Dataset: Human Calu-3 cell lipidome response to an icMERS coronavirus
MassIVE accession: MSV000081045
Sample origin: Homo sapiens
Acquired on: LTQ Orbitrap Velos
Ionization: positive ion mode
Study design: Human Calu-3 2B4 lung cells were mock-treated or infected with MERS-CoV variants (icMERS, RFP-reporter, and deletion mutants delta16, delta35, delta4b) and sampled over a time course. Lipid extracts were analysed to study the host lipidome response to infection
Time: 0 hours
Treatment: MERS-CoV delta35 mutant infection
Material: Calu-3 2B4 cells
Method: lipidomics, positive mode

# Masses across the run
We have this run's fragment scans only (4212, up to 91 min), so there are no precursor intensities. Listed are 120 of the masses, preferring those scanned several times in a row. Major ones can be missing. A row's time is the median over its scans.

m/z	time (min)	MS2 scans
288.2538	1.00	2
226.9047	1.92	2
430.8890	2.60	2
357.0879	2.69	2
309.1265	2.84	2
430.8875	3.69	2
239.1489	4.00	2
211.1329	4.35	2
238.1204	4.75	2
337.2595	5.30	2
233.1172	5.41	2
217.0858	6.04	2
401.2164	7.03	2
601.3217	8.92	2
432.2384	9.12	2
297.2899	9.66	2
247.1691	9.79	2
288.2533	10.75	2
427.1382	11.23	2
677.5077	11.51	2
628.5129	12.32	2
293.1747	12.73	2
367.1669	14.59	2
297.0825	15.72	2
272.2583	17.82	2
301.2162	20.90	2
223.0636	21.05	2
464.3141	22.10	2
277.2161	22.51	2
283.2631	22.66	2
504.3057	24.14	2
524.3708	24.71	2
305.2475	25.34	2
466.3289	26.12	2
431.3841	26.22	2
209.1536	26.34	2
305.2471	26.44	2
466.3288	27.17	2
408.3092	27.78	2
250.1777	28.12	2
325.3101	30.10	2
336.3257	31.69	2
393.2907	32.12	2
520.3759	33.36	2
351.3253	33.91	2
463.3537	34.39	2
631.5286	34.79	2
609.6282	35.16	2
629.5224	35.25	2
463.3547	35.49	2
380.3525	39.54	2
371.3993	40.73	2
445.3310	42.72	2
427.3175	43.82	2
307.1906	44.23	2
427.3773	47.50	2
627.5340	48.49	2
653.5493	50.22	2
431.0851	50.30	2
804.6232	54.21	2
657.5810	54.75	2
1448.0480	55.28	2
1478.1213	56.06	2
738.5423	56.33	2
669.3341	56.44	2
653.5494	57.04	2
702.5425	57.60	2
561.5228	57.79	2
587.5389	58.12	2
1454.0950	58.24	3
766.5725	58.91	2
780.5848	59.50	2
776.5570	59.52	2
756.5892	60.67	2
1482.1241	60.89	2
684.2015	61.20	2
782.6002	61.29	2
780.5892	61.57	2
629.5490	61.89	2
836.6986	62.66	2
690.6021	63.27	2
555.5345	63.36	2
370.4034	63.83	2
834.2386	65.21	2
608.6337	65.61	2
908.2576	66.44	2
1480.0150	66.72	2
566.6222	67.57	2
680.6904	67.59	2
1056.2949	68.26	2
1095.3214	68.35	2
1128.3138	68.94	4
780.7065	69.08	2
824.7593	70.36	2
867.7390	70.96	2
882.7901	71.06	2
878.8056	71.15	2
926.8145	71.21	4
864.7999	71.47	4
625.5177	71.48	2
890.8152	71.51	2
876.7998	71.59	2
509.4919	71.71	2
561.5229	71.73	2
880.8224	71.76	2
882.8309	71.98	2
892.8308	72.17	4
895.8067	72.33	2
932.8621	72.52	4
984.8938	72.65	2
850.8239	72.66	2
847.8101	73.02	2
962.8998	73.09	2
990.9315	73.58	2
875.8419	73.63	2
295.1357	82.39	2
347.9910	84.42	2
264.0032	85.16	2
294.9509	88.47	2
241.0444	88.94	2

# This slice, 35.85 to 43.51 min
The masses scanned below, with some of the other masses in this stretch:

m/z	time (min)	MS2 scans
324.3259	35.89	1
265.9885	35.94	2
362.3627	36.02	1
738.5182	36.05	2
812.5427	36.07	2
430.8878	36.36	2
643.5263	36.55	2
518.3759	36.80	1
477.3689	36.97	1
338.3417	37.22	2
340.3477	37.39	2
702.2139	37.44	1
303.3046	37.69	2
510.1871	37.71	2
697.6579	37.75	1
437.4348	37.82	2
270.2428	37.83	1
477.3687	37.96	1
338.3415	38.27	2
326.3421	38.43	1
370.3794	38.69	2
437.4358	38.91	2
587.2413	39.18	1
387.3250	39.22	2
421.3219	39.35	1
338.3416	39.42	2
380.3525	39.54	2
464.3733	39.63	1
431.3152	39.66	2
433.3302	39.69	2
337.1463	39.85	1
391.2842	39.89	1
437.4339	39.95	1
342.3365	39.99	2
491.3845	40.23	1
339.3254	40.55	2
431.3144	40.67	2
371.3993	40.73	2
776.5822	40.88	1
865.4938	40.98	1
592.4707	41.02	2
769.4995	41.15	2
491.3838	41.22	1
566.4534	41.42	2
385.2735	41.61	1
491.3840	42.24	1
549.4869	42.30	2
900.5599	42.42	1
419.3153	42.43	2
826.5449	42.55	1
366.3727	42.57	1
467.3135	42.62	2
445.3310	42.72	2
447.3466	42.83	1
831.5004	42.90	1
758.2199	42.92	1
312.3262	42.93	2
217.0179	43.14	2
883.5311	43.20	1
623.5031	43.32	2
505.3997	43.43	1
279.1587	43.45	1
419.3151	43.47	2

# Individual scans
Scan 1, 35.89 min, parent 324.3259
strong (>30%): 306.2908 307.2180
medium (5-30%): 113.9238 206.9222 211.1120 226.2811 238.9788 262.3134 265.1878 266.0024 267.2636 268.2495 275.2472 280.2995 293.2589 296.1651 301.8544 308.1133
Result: Best ion formula, uncertain: C21H42NO+. This scan alone may not settle the call.

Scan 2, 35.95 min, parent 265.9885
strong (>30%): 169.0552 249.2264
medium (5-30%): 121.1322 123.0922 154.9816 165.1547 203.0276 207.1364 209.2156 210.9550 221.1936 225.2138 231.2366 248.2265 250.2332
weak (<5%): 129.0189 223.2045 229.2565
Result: Reads as inorganic or metal-containing ion. This scan alone may not settle the call.

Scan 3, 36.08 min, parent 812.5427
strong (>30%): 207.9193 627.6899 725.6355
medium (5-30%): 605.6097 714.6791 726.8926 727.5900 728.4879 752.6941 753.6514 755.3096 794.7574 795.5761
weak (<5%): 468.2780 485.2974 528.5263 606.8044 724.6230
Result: Best ion formula, uncertain: C44H79NO10P+. Much of the strong signal is not assigned to this ion.

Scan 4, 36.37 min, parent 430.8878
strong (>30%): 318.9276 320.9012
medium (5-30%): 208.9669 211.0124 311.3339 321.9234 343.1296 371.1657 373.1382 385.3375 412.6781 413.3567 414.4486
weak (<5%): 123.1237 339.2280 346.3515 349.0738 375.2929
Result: Reads as inorganic or metal-containing ion. This scan alone may not settle the call.

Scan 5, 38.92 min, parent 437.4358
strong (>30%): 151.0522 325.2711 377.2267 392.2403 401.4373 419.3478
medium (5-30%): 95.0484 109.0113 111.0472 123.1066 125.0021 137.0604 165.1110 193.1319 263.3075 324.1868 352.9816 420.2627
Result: Best ion formula, uncertain: C29H57O2+. This scan alone may not settle the call. Much of the strong signal is not assigned to this ion.

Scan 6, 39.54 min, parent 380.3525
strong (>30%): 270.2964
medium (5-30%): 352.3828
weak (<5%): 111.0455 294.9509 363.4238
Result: Composition C24H46NO2+; not identified further. This scan alone may not settle the call. Much of the strong signal is not assigned to this ion.

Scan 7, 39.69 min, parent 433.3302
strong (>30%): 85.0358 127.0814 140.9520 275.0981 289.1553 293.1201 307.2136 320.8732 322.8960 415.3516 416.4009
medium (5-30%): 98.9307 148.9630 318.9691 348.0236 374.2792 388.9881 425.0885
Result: Best ion formula, uncertain: C27H45O4+. This scan alone may not settle the call. Much of the strong signal is not assigned to this ion.

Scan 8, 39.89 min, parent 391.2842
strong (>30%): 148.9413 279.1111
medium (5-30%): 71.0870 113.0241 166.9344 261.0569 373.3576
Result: Best ion formula, uncertain: C24H39O4+. This scan alone may not settle the call. Much of the strong signal is not assigned to this ion.

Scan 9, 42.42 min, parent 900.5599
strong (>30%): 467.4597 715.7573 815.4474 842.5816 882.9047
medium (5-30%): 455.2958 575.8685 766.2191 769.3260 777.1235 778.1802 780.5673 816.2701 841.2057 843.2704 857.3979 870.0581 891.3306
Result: Best ion formula, uncertain: C47H83NO13P+. Another ion of the same compound would help confirm this. Much of the strong signal is not assigned to this ion.

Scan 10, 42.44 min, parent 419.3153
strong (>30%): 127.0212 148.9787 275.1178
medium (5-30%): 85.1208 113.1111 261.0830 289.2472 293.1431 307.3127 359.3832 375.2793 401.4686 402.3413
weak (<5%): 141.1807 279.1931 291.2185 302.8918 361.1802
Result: Best ion formula, uncertain: C26H43O4+. This scan alone may not settle the call. Much of the strong signal is not assigned to this ion.

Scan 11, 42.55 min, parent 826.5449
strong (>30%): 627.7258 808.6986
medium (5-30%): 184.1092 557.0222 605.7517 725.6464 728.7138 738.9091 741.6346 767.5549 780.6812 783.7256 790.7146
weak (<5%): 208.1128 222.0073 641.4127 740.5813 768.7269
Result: Best ion formula, uncertain: C41H81NO13P+. Another ion of the same compound would help confirm this. Much of the strong signal is not assigned to this ion.

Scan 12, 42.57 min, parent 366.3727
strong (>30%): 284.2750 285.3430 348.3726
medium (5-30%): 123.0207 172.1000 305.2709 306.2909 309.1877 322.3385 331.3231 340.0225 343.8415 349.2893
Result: Composition C24H48NO+; not identified further. This scan alone may not settle the call.

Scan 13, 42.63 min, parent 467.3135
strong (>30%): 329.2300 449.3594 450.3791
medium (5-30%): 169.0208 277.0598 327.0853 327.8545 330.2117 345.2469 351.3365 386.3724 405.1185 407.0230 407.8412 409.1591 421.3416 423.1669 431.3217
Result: Best ion formula, uncertain: C28H44NaO4+. Another ion of the same compound would help confirm this.

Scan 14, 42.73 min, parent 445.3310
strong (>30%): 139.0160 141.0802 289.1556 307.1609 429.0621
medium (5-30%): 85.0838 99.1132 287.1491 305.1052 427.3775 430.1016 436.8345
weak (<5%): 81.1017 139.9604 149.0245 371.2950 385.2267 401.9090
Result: Best ion formula, uncertain: C28H45O4+. This scan alone may not settle the call. Much of the strong signal is not assigned to this ion.

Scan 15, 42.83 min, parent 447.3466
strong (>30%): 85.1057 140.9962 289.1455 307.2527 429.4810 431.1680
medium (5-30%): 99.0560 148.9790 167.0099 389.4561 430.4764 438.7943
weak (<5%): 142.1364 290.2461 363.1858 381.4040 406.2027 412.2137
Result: Best ion formula, uncertain: C28H47O4+. This scan alone may not settle the call. Much of the strong signal is not assigned to this ion.

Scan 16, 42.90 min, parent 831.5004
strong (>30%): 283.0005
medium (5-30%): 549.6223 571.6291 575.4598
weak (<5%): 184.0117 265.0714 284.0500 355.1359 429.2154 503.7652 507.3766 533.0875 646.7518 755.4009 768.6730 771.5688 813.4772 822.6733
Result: Best ion formula, uncertain: C48H72NaO10+.
Structure candidates for C48H72O10 [M+Na]+, most likely first:
13% CCC(C)C(=O)OC1CC(C)C=C2C=CC(C)C(CCC(O)CC(O)CC(=O)OC3CC(=O)OC(CCC4C(C)C=CC5=CC(C)CC(OC(=O)C(C)CC)C54)C3)C21
87% other
Fragment ions:
355.1359 C15H24NaO8+

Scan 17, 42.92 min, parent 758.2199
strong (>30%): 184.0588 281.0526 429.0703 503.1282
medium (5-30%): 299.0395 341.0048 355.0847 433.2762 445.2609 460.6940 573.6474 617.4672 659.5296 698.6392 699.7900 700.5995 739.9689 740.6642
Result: Reads as siloxane background ion. This scan alone may not settle the call.

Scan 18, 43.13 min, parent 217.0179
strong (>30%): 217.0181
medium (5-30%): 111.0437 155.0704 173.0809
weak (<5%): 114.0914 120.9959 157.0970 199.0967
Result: By mass alone: 111.0437 C6H7O2+. Formula: undetermined. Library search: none.

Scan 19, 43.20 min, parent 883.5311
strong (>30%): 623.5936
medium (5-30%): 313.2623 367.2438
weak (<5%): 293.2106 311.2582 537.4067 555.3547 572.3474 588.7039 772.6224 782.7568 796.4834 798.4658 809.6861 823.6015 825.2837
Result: Composition C47H80O13P+; not identified further. This scan alone may not settle the call. Much of the strong signal is not assigned to this ion.

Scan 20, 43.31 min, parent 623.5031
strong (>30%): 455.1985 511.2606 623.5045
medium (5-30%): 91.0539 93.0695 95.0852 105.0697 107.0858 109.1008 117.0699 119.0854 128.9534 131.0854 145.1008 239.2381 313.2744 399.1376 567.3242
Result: Best ion formula, uncertain: C41H67O4+. This scan alone may not settle the call.

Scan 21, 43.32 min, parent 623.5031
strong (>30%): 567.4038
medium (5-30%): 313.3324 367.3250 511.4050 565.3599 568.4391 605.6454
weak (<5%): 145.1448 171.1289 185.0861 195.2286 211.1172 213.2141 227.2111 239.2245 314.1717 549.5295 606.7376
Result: Composition C41H67O4+; not identified further. This scan alone may not settle the call. Much of the strong signal is not assigned to this ion.

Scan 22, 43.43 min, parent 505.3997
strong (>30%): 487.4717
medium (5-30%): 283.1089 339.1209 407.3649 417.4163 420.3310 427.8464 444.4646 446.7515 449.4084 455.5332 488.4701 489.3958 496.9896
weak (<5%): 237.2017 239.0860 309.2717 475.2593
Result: Best ion formula, uncertain: C30H53N2O4+. This scan alone may not settle the call. Much of the strong signal is not assigned to this ion.

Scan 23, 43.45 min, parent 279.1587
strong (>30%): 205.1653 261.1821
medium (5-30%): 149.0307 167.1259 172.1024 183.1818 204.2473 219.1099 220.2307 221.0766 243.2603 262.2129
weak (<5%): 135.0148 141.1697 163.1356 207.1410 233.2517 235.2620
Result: Composition C16H23O4+; not identified further. This scan alone may not settle the call. Much of the strong signal is not assigned to this ion.

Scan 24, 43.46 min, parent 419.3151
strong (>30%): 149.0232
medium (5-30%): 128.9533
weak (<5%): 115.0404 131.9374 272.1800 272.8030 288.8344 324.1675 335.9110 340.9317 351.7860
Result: Likely formula C26H42O4 ([M+H]+, ion C26H43O4+).
Structure candidates for C26H42O4 [M+H]+, most likely first:
20% Diisononyl phthalate, CC(C)CCCCCCOC(=O)c1ccccc1C(=O)OCCCCCCC(C)C
6% Octyl decyl phthalate, CCCCCCCCCCOC(=O)c1ccccc1C(=O)OCCCCCCCC
4% 2-O-butan-2-yl 1-O-tetradecyl benzene-1,2-dicarboxylate, CCCCCCCCCCCCCCOC(=O)c1ccccc1C(=O)OC(C)CC
4% 2-O-(5-methylhexyl) 1-O-undecyl benzene-1,2-dicarboxylate, CCCCCCCCCCCOC(=O)c1ccccc1C(=O)OCCCCC(C)C
4% Dinonyl phthalate, CCCCCCCCCOC(=O)c1ccccc1C(=O)OCCCCCCCCC
62% other
Fragment ions:
149.0232 C8H5O3+

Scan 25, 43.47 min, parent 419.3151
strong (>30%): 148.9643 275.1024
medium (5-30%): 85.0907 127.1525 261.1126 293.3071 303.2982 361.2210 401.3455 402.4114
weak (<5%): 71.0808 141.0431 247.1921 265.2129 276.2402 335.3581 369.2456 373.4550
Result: Composition C26H43O4+; not identified further. This scan alone may not settle the call. Much of the strong signal is not assigned to this ion.

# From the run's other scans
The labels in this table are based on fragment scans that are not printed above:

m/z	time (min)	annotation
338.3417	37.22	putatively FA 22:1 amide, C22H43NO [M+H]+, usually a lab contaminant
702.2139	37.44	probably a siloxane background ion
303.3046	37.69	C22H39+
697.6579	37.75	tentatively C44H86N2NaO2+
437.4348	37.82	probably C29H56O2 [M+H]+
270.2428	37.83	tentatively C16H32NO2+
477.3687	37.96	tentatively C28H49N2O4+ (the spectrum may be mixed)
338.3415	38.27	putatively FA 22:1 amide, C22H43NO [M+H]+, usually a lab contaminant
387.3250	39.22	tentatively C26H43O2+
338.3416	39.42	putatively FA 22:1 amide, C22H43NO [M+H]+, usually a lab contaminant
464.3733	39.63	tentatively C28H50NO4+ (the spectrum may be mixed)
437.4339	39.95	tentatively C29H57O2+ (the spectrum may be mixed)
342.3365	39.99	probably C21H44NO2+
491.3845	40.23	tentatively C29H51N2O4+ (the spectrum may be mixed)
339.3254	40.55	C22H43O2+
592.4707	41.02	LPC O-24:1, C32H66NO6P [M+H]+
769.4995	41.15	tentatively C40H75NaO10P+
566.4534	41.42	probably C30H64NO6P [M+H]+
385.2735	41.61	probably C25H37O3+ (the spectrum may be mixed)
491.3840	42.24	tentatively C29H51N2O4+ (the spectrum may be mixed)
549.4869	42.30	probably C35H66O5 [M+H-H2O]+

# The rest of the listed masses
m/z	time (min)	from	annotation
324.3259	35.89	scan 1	tentatively C21H42NO+
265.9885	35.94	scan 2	probably an inorganic or metal-containing ion
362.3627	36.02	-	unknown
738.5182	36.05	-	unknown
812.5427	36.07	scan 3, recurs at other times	tentatively C44H79NO10P+ (the spectrum may be mixed) (perhaps background, or a peak's tail)
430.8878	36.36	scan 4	probably an inorganic or metal-containing ion
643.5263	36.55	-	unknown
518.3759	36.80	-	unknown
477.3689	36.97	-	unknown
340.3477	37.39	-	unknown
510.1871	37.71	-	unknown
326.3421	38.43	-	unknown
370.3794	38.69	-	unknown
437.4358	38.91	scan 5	tentatively C29H57O2+ (the spectrum may be mixed)
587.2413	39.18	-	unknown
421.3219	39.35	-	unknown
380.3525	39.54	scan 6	probably C24H46NO2+ (the spectrum may be mixed)
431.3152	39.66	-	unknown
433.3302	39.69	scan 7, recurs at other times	tentatively C27H45O4+ (the spectrum may be mixed) (perhaps background, or a peak's tail)
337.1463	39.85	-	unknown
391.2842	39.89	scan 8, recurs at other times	tentatively C24H39O4+ (the spectrum may be mixed) (perhaps background, or a peak's tail)
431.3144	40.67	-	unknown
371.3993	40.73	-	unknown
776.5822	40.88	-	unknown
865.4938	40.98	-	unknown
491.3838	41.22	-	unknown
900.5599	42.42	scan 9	tentatively C47H83NO13P+ (the spectrum may be mixed)
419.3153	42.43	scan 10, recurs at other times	tentatively C26H43O4+ (the spectrum may be mixed) (perhaps background, or a peak's tail)
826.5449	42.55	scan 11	tentatively C41H81NO13P+ (the spectrum may be mixed)
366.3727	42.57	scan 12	probably C24H48NO+
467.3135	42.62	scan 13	tentatively C28H44NaO4+
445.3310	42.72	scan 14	tentatively C28H45O4+ (the spectrum may be mixed)
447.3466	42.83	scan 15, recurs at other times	tentatively C28H47O4+ (the spectrum may be mixed) (perhaps background, or a peak's tail)
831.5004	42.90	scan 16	tentatively C48H72NaO10+
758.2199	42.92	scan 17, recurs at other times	probably a siloxane background ion (perhaps background, or a peak's tail)
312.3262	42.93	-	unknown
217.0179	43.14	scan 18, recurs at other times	unknown (perhaps background, or a peak's tail)
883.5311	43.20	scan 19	probably C47H80O13P+ (the spectrum may be mixed)
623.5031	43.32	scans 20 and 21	tentatively C41H67O4+
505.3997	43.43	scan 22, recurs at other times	tentatively C30H53N2O4+ (the spectrum may be mixed) (perhaps background, or a peak's tail)
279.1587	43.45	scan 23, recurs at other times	probably C16H23O4+ (the spectrum may be mixed) (perhaps background, or a peak's tail)
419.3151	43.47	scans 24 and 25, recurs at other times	probably C26H42O4 [M+H]+ (perhaps background, or a peak's tail)